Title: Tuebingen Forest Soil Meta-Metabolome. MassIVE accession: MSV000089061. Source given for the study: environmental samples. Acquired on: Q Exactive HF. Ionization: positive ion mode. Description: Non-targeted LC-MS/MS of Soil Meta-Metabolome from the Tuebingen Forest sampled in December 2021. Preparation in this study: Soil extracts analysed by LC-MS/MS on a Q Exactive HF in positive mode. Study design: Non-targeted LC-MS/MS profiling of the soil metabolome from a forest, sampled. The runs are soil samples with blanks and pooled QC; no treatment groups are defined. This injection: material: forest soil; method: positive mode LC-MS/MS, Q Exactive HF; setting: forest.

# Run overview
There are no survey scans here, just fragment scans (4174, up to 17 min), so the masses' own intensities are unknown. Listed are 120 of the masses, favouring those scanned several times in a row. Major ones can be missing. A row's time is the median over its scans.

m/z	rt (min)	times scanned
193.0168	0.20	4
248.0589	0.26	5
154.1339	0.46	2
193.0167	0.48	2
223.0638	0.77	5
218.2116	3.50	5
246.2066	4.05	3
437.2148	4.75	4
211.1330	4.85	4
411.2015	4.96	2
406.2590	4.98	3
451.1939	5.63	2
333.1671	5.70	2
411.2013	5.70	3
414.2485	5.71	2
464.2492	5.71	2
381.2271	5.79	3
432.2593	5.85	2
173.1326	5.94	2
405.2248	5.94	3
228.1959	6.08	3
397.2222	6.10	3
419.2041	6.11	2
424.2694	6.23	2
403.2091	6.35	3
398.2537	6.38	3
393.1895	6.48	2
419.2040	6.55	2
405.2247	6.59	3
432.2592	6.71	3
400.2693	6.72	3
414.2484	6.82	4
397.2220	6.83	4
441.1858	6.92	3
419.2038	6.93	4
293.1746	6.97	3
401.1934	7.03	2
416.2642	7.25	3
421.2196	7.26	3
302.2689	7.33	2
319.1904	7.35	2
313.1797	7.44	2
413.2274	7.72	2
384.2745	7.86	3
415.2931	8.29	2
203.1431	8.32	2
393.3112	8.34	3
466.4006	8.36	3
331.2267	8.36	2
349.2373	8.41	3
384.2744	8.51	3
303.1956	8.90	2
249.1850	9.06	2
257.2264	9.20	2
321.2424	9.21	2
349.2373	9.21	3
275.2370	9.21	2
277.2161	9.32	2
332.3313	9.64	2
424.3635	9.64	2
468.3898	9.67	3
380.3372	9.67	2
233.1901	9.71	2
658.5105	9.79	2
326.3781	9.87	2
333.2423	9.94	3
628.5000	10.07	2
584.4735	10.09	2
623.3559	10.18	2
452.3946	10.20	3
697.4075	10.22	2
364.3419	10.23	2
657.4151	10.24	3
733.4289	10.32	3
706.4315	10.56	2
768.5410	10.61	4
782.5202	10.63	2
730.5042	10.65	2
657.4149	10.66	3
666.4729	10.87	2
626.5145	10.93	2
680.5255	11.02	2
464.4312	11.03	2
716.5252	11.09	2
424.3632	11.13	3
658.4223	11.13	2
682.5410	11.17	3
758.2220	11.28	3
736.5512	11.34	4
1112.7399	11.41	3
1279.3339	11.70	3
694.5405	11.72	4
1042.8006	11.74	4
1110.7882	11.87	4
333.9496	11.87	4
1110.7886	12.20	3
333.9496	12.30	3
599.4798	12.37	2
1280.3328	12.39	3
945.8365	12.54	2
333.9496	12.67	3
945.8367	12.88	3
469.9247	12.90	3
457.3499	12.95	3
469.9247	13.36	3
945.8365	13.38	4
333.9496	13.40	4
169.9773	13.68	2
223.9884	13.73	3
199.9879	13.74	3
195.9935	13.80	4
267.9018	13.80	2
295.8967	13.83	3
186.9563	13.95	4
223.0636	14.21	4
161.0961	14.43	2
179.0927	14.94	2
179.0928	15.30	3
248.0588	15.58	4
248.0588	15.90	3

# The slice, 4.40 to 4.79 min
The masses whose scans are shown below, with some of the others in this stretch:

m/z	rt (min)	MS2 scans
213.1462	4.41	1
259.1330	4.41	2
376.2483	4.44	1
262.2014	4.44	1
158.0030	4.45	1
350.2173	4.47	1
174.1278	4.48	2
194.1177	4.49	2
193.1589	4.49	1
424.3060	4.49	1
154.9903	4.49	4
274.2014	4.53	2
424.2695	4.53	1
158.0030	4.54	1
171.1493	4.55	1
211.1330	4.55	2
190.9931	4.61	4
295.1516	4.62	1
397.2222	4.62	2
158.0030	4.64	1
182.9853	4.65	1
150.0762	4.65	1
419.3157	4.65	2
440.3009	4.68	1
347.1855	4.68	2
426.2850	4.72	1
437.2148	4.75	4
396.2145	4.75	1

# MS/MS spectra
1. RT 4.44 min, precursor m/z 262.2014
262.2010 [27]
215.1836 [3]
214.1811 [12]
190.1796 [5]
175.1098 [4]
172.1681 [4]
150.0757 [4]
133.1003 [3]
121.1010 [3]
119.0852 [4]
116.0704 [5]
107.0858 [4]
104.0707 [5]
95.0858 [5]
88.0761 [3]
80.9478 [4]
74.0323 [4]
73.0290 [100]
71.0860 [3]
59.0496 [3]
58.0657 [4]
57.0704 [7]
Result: Tentative composition C13H28NO4+. Confidence 0.76.
Peak assignments: 262.2010 = C13H28NO4+ precursor; 214.1811 = C12H24NO2+ (loss of CH4O2); 190.1796 = C10H24NO2+ (loss of C3H4O2); 107.0858 = C8H11+; 95.0858 = C7H11+; 73.0290 = C3H5O2+; 57.0704 = C4H9+

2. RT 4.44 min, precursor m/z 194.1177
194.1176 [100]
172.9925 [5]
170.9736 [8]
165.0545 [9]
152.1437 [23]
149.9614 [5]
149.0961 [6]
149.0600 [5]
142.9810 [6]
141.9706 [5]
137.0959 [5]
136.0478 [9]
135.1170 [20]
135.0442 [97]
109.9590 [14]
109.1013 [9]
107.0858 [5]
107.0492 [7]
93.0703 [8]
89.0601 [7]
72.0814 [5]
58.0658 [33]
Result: Likely formula C11H15NO2 ([M+H]+, ion C11H16NO2+). Confidence 0.83.
Peak assignments: 194.1176 = C11H16NO2+ precursor; 149.0961 = C10H13O+ (loss of CH3NO); 149.0600 = C9H9O2+ (loss of C2H7N); 137.0959 = C9H13O+ (loss of C2H3NO); 135.1170 = C10H15+ (loss of CHNO2); 135.0442 = C8H7O2+ (loss of C3H9N); 109.1013 = C8H13+ (loss of C3H3NO2); 107.0858 = C8H11+ (loss of C3H5NO2); 107.0492 = C7H7O+ (loss of C4H9NO); 93.0703 = C7H9+; 72.0814 = C4H10N+; 58.0658 = C3H8N+

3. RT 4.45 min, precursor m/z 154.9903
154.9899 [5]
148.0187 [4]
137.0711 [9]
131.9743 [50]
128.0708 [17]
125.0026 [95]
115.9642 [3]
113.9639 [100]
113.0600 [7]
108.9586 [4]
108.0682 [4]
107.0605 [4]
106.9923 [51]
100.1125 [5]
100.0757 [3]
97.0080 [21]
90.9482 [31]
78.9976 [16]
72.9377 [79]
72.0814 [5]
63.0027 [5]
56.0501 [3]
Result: Reads as iron adduct ion (FeC4H7N2O+). Confidence 0.90.

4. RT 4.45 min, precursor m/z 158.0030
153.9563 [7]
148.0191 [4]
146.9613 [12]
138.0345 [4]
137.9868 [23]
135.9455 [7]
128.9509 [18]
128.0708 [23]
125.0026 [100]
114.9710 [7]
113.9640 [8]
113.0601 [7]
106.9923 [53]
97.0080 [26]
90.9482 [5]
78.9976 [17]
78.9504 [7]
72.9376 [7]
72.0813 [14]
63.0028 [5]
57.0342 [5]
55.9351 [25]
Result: Unassigned.

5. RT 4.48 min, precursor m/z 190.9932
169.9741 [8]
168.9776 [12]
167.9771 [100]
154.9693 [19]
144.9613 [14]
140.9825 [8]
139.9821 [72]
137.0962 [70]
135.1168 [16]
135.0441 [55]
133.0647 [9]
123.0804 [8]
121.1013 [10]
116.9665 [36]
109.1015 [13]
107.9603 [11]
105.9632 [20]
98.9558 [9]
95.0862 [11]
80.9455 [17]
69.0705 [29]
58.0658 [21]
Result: Reads as inorganic or metal-containing ion. Confidence 0.80.

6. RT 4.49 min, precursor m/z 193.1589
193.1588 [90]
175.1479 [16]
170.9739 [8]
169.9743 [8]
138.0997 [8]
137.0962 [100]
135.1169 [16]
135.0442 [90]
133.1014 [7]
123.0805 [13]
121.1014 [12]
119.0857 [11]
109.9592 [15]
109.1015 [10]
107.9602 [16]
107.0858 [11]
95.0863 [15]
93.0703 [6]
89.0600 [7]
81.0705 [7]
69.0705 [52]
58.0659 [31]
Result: Likely formula C13H20O ([M+H]+, ion C13H21O+). Confidence 0.79.
Peak assignments: 193.1588 = C13H21O+ precursor; 175.1479 = C13H19+ (loss of H2O); 137.0962 = C9H13O+ (loss of C4H8); 135.1169 = C10H15+ (loss of C3H6O); 123.0805 = C8H11O+ (loss of C5H10); 119.0857 = C9H11+ (loss of C4H10O); 109.1015 = C8H13+ (loss of C5H8O); 107.0858 = C8H11+ (loss of C5H10O); 95.0863 = C7H11+ (loss of C6H10O); 93.0703 = C7H9+; 81.0705 = C6H9+; 69.0705 = C5H9+

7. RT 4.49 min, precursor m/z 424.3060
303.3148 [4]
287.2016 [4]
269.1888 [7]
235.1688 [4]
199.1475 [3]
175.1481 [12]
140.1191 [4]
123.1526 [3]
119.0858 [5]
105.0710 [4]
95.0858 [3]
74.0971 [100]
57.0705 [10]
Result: Tentative composition C24H42NO5+. Confidence 0.86.
Peak assignments: 235.1688 = C15H23O2+; 175.1481 = C13H19+; 119.0858 = C9H11+; 74.0971 = C4H12N+; 57.0705 = C4H9+

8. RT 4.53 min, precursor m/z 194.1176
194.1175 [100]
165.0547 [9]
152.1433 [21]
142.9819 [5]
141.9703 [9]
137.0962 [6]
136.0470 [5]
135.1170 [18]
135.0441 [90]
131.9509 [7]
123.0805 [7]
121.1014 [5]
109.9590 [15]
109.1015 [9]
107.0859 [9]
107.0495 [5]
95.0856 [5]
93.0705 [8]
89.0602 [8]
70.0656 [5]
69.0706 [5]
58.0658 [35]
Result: Likely formula C11H15NO2 ([M+H]+, ion C11H16NO2+). Confidence 0.74.
Peak assignments: 194.1175 = C11H16NO2+ precursor; 137.0962 = C9H13O+ (loss of C2H3NO); 135.1170 = C10H15+ (loss of CHNO2); 135.0441 = C8H7O2+ (loss of C3H9N); 123.0805 = C8H11O+ (loss of C3H5NO); 109.1015 = C8H13+ (loss of C3H3NO2); 107.0859 = C8H11+ (loss of C3H5NO2); 107.0495 = C7H7O+ (loss of C4H9NO); 95.0856 = C7H11+ (loss of C4H5NO2); 93.0705 = C7H9+; 70.0656 = C4H8N+; 69.0706 = C5H9+; 58.0658 = C3H8N+

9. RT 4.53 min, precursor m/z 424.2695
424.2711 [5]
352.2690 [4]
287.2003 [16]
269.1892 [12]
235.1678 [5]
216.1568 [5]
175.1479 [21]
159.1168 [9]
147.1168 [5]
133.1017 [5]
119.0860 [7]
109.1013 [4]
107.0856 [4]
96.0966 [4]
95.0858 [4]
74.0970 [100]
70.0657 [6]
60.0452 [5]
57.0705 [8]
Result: Tentative composition C23H38NO6+. Confidence 0.63.
Peak assignments: 424.2711 = C23H38NO6+ precursor; 287.2003 = C19H27O2+; 175.1479 = C13H19+; 159.1168 = C12H15+; 147.1168 = C11H15+; 119.0860 = C9H11+; 109.1013 = C8H13+; 107.0856 = C8H11+; 95.0858 = C7H11+; 74.0970 = C4H12N+; 70.0657 = C4H8N+; 60.0452 = C2H6NO+; 57.0705 = C4H9+
Chance of each structure for C23H34O6 [M+NH4]+: 12% Tetrahydrocortisone-21-acetate, CC(=O)OCC(=O)C1(O)CCC2C3CCC4CC(O)CCC4(C)C3C(=O)CC21C; 4% ajugarin-iv, COC(=O)C1CCCC2C(C)(CCC3=CC(=O)OC3)C(C)CC(OC(C)=O)C12C; 84% other

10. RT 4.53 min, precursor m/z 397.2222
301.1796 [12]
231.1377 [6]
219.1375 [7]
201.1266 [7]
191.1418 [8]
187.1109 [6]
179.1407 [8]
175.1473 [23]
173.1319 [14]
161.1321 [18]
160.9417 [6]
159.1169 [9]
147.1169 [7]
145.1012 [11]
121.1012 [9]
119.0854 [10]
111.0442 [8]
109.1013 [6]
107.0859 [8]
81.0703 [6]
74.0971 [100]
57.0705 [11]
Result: Tentative composition C21H33O7+. A better scan would help confirm this. Some main peaks are unassigned, so the spectrum may be mixed.

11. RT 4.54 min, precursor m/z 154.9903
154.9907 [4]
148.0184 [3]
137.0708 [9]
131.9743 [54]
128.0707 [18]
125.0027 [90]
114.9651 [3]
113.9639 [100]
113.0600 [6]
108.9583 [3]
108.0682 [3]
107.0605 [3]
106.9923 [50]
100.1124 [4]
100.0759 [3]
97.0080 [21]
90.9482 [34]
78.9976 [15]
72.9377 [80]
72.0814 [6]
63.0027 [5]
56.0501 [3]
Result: Reads as iron adduct ion (FeC4H7N2O+). Confidence 0.90.

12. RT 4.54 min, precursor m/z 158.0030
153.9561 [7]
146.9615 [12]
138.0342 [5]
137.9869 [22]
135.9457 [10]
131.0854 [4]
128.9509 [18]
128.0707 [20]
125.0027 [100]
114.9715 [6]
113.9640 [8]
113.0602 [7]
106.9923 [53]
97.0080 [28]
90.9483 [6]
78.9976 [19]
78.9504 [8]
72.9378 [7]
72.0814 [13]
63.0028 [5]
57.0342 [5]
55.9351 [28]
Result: Unknown.

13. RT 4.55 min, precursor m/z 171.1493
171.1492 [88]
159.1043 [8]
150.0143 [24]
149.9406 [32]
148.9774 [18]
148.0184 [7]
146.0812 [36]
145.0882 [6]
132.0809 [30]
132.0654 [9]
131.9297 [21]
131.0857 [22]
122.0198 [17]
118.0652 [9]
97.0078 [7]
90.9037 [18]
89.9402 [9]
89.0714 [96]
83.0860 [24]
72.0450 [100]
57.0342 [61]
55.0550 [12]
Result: Likely formula C9H18N2O ([M+H]+, ion C9H19N2O+). Confidence 0.81.
Peak assignments: 171.1492 = C9H19N2O+ precursor; 89.0714 = C3H9N2O+ (loss of C6H10); 83.0860 = C6H11+ (loss of C3H8N2O); 72.0450 = C3H6NO+ (loss of C6H13N); 57.0342 = C3H5O+; 55.0550 = C4H7+

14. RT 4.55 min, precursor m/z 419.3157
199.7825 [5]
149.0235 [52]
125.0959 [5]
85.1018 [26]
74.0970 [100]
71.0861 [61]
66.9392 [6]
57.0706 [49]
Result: Composition C26H43O4+; not identified further. Confidence 1.00. Likely class: Benzene and substituted derivatives.
Peak assignments: 149.0235 = C8H5O3+; 125.0959 = C8H13O+; 85.1018 = C6H13+; 71.0861 = C5H11+; 57.0706 = C4H9+

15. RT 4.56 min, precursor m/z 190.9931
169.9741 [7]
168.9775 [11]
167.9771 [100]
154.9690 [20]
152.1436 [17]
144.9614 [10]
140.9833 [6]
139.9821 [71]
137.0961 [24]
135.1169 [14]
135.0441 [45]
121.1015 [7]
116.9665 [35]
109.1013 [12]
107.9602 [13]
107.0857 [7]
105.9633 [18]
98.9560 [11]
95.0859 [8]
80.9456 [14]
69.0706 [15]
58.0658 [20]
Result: Reads as inorganic or metal-containing ion. Confidence 0.80.

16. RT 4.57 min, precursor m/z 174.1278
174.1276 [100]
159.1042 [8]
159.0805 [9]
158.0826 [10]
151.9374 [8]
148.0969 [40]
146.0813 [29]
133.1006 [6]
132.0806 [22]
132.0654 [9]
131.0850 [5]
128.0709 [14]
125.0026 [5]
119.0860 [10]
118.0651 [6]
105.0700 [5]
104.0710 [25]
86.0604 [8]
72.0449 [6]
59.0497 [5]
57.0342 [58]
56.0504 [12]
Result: Tentative composition C12H16N+.

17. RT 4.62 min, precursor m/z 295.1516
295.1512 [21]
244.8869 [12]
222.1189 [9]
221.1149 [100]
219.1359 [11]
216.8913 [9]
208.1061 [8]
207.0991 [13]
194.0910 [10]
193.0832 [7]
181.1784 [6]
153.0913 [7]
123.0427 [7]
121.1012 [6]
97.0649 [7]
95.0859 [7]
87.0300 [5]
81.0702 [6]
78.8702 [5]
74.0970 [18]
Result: Low-mass fragments fit 153.0913 C9H13O2+, 97.0649 C6H9O+, 95.0859 C7H11+, 81.0702 C6H9+, 74.0970 C4H12N+.

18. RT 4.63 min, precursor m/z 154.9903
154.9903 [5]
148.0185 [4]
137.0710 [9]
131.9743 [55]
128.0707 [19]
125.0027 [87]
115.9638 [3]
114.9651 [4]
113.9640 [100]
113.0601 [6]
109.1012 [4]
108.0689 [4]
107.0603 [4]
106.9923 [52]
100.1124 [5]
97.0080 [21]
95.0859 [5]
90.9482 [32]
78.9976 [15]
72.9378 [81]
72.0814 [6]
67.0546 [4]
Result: Reads as iron adduct ion (FeC4H7N2O+). Confidence 0.90.

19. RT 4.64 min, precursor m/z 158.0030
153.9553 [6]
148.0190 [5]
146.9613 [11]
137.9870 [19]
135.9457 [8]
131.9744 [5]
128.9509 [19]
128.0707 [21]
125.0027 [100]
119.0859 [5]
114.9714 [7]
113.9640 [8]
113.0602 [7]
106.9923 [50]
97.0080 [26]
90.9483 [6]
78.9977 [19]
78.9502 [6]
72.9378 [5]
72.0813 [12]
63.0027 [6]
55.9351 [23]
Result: Unassigned.

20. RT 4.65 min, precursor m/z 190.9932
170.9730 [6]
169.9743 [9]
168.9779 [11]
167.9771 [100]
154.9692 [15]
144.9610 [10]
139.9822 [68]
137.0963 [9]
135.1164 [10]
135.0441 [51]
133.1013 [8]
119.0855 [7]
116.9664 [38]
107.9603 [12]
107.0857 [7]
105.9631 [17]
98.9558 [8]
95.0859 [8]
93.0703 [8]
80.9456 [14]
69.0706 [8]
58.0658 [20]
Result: Reads as inorganic or metal-containing ion. Confidence 0.80.

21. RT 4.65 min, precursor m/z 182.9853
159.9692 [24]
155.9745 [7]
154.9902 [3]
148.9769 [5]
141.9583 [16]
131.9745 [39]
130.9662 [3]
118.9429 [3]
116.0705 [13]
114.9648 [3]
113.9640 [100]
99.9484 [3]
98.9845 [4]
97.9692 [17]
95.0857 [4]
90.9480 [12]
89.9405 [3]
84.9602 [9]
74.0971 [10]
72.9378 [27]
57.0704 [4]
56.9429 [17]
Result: Reads as inorganic or metal-containing ion. Confidence 0.80.

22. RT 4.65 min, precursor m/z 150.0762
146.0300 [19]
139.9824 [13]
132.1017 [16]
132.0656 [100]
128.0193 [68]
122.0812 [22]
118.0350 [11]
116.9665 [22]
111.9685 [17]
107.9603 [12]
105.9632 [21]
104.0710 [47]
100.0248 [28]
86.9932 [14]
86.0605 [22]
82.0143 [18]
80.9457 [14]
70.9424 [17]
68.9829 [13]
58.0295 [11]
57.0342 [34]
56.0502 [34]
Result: Likely formula C5H11NO4 ([M+H]+, ion C5H12NO4+).

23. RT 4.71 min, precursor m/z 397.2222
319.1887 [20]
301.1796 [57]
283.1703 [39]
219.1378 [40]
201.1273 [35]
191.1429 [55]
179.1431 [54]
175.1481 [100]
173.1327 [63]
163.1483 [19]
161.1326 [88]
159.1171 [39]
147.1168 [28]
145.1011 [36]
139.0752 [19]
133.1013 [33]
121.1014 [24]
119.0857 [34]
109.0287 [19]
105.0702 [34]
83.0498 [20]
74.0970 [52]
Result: Likely formula C21H32O7 ([M+H]+, ion C21H33O7+). Confidence 0.82.
Peak assignments: 301.1796 = C19H25O3+; 283.1703 = C19H23O2+; 219.1378 = C14H19O2+; 201.1273 = C14H17O+; 191.1429 = C13H19O+; 179.1431 = C12H19O+; 175.1481 = C13H19+; 173.1327 = C13H17+; 163.1483 = C12H19+; 161.1326 = C12H17+; 159.1171 = C12H15+; 147.1168 = C11H15+; 145.1011 = C11H13+; 139.0752 = C8H11O2+; 119.0857 = C9H11+; 109.0287 = C6H5O2+; 105.0702 = C8H9+; 83.0498 = C5H7O+

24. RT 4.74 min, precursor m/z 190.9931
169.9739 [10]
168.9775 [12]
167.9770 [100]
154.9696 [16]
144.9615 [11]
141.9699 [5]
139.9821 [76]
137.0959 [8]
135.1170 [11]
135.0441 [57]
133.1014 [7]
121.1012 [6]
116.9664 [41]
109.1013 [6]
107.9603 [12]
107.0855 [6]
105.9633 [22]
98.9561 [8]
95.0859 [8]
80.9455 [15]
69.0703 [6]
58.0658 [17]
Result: Reads as inorganic or metal-containing ion. Confidence 0.80.

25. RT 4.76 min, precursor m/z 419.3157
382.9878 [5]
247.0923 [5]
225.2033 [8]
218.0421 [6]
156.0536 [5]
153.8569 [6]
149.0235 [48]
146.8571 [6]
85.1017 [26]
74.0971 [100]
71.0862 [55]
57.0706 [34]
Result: Composition C26H43O4+; not identified further. Confidence 1.00. Likely class: Benzene and substituted derivatives.
Peak assignments: 149.0235 = C8H5O3+; 85.1017 = C6H13+; 71.0862 = C5H11+; 57.0706 = C4H9+

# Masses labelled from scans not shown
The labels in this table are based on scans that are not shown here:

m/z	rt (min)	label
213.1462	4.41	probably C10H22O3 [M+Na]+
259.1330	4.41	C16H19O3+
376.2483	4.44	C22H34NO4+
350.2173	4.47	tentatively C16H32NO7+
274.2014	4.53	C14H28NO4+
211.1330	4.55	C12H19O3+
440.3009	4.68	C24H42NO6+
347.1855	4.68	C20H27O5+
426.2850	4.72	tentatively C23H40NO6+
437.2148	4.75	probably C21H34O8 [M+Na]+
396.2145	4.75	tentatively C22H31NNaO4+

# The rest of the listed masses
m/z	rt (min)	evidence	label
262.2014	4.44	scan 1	tentatively C13H28NO4+
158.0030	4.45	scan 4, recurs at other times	unassigned (perhaps background, or a peak's tail)
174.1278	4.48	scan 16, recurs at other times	tentatively C12H16N+ (perhaps background, or a peak's tail)
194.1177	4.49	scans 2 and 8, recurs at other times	probably C11H15NO2 [M+H]+ (perhaps background, or a peak's tail)
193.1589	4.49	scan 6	probably C13H20O [M+H]+
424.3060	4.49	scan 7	tentatively C24H42NO5+
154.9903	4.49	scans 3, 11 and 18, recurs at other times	probably an iron adduct ion (perhaps background, or a peak's tail)
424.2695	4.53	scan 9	tentatively C23H38NO6+
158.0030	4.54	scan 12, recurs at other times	unassigned (perhaps background, or a peak's tail)
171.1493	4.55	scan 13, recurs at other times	probably C9H18N2O [M+H]+ (perhaps background, or a peak's tail)
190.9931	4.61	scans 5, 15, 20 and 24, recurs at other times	probably an inorganic or metal-containing ion (perhaps background, or a peak's tail)
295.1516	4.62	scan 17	unassigned
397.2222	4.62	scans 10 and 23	probably C21H32O7 [M+H]+
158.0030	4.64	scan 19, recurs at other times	unassigned (perhaps background, or a peak's tail)
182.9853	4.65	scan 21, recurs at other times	probably an inorganic or metal-containing ion (perhaps background, or a peak's tail)
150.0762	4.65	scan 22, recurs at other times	probably C5H11NO4 [M+H]+ (perhaps background, or a peak's tail)
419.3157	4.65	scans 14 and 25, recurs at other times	C26H43O4+ (perhaps background, or a peak's tail)